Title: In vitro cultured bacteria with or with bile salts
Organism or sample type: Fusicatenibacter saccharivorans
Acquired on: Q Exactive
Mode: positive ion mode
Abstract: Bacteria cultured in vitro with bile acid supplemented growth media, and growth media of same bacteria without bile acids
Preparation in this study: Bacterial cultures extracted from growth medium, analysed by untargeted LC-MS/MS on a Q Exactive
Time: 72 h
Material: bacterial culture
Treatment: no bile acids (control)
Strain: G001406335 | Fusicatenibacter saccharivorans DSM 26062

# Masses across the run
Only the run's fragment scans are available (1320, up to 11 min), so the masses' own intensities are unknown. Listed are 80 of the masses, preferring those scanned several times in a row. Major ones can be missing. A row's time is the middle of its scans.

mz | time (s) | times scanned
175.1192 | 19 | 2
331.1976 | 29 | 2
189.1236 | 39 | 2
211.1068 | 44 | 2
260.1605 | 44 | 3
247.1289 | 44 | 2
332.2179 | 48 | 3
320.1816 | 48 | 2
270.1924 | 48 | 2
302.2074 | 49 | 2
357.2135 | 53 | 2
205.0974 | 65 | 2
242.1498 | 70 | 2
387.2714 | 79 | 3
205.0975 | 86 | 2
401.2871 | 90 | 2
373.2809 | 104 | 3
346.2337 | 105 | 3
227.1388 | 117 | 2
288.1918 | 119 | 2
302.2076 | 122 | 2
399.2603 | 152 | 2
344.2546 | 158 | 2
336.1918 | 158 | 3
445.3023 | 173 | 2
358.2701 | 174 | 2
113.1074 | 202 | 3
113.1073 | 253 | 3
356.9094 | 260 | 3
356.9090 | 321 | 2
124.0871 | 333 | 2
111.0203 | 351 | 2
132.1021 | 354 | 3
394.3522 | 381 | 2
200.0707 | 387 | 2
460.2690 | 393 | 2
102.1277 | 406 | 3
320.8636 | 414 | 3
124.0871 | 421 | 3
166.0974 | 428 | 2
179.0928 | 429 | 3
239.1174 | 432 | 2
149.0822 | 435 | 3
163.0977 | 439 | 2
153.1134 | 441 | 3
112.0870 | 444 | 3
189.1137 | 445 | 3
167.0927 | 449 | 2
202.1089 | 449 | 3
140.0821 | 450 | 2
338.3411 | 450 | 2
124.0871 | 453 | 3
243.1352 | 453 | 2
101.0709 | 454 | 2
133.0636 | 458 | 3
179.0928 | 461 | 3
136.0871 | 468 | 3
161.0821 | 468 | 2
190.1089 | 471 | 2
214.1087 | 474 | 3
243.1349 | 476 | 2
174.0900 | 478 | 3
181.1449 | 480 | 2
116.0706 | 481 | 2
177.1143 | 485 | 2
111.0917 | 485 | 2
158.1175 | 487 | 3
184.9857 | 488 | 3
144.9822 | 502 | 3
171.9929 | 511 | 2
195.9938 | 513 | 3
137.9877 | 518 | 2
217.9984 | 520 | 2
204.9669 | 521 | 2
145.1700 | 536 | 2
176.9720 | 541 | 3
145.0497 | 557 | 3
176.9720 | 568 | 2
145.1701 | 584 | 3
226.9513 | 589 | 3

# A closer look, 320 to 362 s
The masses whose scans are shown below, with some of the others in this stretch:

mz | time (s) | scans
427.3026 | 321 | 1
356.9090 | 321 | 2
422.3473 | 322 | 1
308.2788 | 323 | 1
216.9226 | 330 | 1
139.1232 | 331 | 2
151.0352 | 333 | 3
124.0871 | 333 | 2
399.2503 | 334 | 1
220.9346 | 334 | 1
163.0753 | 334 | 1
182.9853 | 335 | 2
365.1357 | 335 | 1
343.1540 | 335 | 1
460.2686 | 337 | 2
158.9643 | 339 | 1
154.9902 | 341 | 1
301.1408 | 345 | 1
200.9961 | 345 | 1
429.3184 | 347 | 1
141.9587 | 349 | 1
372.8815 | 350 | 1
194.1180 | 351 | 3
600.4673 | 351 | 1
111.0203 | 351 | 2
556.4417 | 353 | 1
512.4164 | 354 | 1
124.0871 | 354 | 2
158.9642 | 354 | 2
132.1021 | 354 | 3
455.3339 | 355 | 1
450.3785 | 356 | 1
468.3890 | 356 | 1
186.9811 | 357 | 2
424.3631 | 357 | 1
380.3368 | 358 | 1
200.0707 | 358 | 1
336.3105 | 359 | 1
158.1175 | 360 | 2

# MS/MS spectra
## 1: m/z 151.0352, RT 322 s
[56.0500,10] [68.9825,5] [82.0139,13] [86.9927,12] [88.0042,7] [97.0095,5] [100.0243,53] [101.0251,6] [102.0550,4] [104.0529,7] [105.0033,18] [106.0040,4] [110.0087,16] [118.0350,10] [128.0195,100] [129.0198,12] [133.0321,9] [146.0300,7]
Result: Probably not a sample metabolite as such: magnesium adduct ion, MgC5H7N2O2+. Confidence 0.79.

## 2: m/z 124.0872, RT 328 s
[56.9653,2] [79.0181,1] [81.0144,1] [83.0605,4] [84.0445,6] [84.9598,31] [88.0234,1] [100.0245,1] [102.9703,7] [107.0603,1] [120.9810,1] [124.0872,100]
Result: Best ion formula, uncertain: C6H10N3+. May be an in-source fragment.

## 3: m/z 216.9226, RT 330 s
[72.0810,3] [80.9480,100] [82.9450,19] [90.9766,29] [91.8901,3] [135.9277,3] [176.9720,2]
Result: Probably not a sample metabolite as such: salt cluster ion, C2O2ClF3Na3+. Confidence 0.97.

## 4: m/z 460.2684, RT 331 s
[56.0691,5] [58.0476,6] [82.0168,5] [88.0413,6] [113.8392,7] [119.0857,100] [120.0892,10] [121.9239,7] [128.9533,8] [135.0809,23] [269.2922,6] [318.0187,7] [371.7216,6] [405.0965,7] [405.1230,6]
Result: Best ion formula, uncertain: C26H38NO6+. This scan alone may not settle the call. Confidence 0.70.
Peak assignments: 119.0857 = C9H11+; 135.0809 = C9H11O+

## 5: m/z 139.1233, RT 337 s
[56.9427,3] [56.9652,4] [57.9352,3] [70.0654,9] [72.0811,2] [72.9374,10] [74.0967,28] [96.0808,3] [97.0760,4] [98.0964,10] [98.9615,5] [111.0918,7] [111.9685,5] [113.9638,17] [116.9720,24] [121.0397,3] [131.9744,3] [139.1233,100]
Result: Best ion formula, uncertain: C8H15N2+. This spectrum alone may not be enough to confirm it.

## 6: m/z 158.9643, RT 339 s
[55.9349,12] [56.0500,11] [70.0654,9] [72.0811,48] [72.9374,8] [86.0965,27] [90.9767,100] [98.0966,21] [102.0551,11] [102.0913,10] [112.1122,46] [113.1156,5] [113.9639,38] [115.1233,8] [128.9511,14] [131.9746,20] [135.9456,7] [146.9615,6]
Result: Likely salt cluster ion. This scan alone may not settle the call. Confidence 0.78.

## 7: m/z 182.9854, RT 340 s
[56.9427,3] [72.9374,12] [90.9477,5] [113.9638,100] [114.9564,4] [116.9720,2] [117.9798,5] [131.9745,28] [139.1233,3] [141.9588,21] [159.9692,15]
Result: Likely inorganic or metal-containing ion. Confidence 0.80.

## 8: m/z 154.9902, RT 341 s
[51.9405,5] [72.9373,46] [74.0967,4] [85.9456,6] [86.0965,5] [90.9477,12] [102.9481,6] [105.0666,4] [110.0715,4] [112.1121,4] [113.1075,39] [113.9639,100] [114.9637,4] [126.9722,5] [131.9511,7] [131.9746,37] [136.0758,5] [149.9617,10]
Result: Likely inorganic or metal-containing ion. Confidence 0.80.

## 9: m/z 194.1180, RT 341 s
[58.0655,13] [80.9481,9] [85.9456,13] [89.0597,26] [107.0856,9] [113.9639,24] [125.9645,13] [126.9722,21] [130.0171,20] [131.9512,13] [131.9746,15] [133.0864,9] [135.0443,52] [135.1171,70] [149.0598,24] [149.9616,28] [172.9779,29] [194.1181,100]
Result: The ion is C11H16NO2+. This scan alone may not settle the call.

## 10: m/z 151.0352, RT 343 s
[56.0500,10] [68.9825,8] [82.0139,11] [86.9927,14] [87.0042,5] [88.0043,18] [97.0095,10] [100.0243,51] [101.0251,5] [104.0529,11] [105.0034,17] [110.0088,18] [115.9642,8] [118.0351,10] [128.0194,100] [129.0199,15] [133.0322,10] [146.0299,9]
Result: Probably not a sample metabolite as such: magnesium adduct ion, MgC5H7N2O2+. Confidence 0.79.

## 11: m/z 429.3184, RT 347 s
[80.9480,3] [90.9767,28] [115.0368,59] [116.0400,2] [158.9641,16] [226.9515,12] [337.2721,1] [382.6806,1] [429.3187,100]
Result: Tentatively Laureth-5, CCCCCCCCCCCCOCCOCCOCCOCCOCCO or a related isomer (C22H46O6, [M+Na]+). Confidence 0.64. Likely class: Organooxygen compounds. This ion alone may not settle the call.
Peak assignments: 115.0368 = C3H8NaO3+; 429.3187 = C22H46NaO6+ precursor

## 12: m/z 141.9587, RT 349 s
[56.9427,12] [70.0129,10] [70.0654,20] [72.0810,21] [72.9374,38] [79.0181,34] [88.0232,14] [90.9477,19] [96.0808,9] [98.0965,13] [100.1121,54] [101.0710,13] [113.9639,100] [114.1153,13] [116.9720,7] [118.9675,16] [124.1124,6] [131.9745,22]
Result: Likely inorganic or metal-containing ion. This scan alone may not settle the call. Confidence 0.78.

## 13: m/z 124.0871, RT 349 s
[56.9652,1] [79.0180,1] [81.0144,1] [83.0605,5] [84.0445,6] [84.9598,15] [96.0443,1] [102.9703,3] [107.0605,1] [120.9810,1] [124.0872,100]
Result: Best ion formula, uncertain: C6H10N3+. This spectrum alone may not be enough to confirm it.

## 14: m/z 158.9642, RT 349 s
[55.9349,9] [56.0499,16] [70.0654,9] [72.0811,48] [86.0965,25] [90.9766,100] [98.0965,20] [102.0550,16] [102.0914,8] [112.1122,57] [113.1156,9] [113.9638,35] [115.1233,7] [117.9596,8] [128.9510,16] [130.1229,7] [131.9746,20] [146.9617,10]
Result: Likely salt cluster ion. This scan alone may not settle the call. Confidence 0.78.

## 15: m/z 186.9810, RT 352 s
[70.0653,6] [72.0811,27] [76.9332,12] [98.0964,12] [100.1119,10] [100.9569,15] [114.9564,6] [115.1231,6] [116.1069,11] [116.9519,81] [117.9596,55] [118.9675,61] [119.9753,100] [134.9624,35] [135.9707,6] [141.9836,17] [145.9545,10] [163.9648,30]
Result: Likely inorganic or metal-containing ion. Confidence 0.80.

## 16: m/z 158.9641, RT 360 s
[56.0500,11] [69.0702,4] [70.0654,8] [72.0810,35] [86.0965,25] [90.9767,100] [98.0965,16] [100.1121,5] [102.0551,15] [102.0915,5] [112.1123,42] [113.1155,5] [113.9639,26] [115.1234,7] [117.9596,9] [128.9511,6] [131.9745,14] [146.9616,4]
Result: Likely salt cluster ion. This scan alone may not settle the call. Confidence 0.78.

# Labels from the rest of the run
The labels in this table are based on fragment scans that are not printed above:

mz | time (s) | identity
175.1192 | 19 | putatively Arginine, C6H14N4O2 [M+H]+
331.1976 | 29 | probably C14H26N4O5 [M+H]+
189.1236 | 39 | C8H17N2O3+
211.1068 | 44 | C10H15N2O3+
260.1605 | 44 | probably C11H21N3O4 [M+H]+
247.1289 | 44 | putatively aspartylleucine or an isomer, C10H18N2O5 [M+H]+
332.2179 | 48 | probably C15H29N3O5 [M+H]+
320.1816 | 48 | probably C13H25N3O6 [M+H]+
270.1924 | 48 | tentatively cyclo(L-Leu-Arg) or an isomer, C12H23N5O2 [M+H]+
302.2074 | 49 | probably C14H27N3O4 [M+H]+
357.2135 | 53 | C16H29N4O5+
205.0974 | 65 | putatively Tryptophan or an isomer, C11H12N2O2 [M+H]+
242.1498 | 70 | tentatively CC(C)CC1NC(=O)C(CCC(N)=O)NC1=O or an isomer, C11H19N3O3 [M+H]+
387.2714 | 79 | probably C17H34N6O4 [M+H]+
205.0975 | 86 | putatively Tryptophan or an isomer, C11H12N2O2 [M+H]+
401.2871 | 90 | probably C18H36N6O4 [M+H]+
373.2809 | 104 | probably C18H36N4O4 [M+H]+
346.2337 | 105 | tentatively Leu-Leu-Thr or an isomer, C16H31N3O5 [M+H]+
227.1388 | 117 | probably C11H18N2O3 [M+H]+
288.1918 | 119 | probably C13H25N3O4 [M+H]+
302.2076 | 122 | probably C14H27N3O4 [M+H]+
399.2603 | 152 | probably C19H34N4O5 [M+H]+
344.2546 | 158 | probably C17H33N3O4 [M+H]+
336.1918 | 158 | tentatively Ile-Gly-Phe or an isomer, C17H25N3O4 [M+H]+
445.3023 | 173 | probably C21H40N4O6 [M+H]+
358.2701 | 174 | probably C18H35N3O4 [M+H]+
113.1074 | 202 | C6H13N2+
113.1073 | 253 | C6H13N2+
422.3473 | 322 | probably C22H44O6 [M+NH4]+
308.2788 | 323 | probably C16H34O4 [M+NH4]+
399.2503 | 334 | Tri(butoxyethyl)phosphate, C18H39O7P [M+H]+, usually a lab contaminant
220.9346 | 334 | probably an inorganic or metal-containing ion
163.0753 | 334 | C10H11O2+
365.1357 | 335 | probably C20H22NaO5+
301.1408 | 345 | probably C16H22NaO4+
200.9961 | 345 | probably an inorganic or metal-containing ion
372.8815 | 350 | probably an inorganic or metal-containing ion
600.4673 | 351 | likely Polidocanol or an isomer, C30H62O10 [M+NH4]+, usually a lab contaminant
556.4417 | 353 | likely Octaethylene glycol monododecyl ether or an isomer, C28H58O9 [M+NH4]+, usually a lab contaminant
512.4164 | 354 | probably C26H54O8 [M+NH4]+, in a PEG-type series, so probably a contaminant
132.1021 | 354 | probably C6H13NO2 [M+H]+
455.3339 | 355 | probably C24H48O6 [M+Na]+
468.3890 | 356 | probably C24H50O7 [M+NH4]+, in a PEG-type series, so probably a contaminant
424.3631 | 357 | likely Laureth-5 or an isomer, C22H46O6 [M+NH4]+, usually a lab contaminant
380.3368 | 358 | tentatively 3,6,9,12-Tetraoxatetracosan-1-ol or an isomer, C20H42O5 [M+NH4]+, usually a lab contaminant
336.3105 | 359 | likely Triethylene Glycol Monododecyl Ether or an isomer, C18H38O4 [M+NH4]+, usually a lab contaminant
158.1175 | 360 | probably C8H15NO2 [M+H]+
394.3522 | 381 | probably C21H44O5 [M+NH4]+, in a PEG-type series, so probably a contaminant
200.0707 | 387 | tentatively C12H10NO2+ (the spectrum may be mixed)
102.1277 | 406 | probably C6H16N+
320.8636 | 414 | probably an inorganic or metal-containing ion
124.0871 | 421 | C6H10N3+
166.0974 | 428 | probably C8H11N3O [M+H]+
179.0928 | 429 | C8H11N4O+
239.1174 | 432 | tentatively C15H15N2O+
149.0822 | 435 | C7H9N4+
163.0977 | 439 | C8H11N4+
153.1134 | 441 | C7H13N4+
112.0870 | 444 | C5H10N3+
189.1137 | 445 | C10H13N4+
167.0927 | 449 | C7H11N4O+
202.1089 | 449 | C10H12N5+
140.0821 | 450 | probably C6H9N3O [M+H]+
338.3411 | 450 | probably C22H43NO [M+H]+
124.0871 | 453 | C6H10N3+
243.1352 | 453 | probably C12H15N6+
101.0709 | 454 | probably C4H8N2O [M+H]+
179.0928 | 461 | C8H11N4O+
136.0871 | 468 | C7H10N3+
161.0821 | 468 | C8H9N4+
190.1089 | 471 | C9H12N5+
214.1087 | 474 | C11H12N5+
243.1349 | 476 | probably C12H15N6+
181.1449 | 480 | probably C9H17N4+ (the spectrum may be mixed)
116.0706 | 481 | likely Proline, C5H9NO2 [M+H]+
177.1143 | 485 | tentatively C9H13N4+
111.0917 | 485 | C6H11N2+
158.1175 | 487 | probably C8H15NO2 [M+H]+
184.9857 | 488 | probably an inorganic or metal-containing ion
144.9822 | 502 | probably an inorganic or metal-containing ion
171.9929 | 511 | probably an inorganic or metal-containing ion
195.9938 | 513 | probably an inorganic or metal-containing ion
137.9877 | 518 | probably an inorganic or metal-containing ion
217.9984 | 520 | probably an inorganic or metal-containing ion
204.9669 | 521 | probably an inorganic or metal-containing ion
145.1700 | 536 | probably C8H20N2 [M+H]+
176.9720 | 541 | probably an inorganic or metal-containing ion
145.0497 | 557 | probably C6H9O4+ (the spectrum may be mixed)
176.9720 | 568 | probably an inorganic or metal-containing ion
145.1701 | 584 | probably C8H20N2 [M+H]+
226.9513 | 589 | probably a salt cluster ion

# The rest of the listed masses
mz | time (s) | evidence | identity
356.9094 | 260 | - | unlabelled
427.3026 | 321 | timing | probably [M+Na]+ of the molecule that gives 422.3473 (C22H44O6)
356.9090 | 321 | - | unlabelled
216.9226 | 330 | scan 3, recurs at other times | probably a salt cluster ion (perhaps background, or a peak's tail)
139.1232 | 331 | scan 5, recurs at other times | tentatively C8H15N2+ (perhaps background, or a peak's tail)
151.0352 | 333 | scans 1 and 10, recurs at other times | probably a magnesium adduct ion (perhaps background, or a peak's tail)
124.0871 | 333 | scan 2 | tentatively C6H10N3+
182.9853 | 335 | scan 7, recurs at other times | probably an inorganic or metal-containing ion (perhaps background, or a peak's tail)
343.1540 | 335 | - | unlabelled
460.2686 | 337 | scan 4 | tentatively C26H38NO6+
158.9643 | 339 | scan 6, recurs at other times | probably a salt cluster ion (perhaps background, or a peak's tail)
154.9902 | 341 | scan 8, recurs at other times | probably an inorganic or metal-containing ion (perhaps background, or a peak's tail)
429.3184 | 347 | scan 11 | tentatively Laureth-5 or an isomer, C22H46O6 [M+Na]+, usually a lab contaminant
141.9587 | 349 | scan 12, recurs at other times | probably an inorganic or metal-containing ion (perhaps background, or a peak's tail)
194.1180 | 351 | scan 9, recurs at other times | probably C11H16NO2+ (perhaps background, or a peak's tail)
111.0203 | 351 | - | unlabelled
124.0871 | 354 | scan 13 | tentatively C6H10N3+
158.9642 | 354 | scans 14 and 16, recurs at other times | probably a salt cluster ion (perhaps background, or a peak's tail)
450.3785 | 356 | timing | probably [M+NH4]+ of the molecule that gives 455.3339 (C24H48O6)
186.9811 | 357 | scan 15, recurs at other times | probably an inorganic or metal-containing ion (perhaps background, or a peak's tail)
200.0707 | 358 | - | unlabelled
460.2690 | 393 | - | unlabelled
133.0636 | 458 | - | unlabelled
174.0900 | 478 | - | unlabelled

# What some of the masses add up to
- At 322 s, 2 masses probably come from one molecule, C22H44O6: 422.3473 [M+NH4]+ and 427.3026 [M+Na]+.
- At 355 s, 2 masses probably come from one molecule, C24H48O6: 455.3339 [M+Na]+ and 450.3785 [M+NH4]+.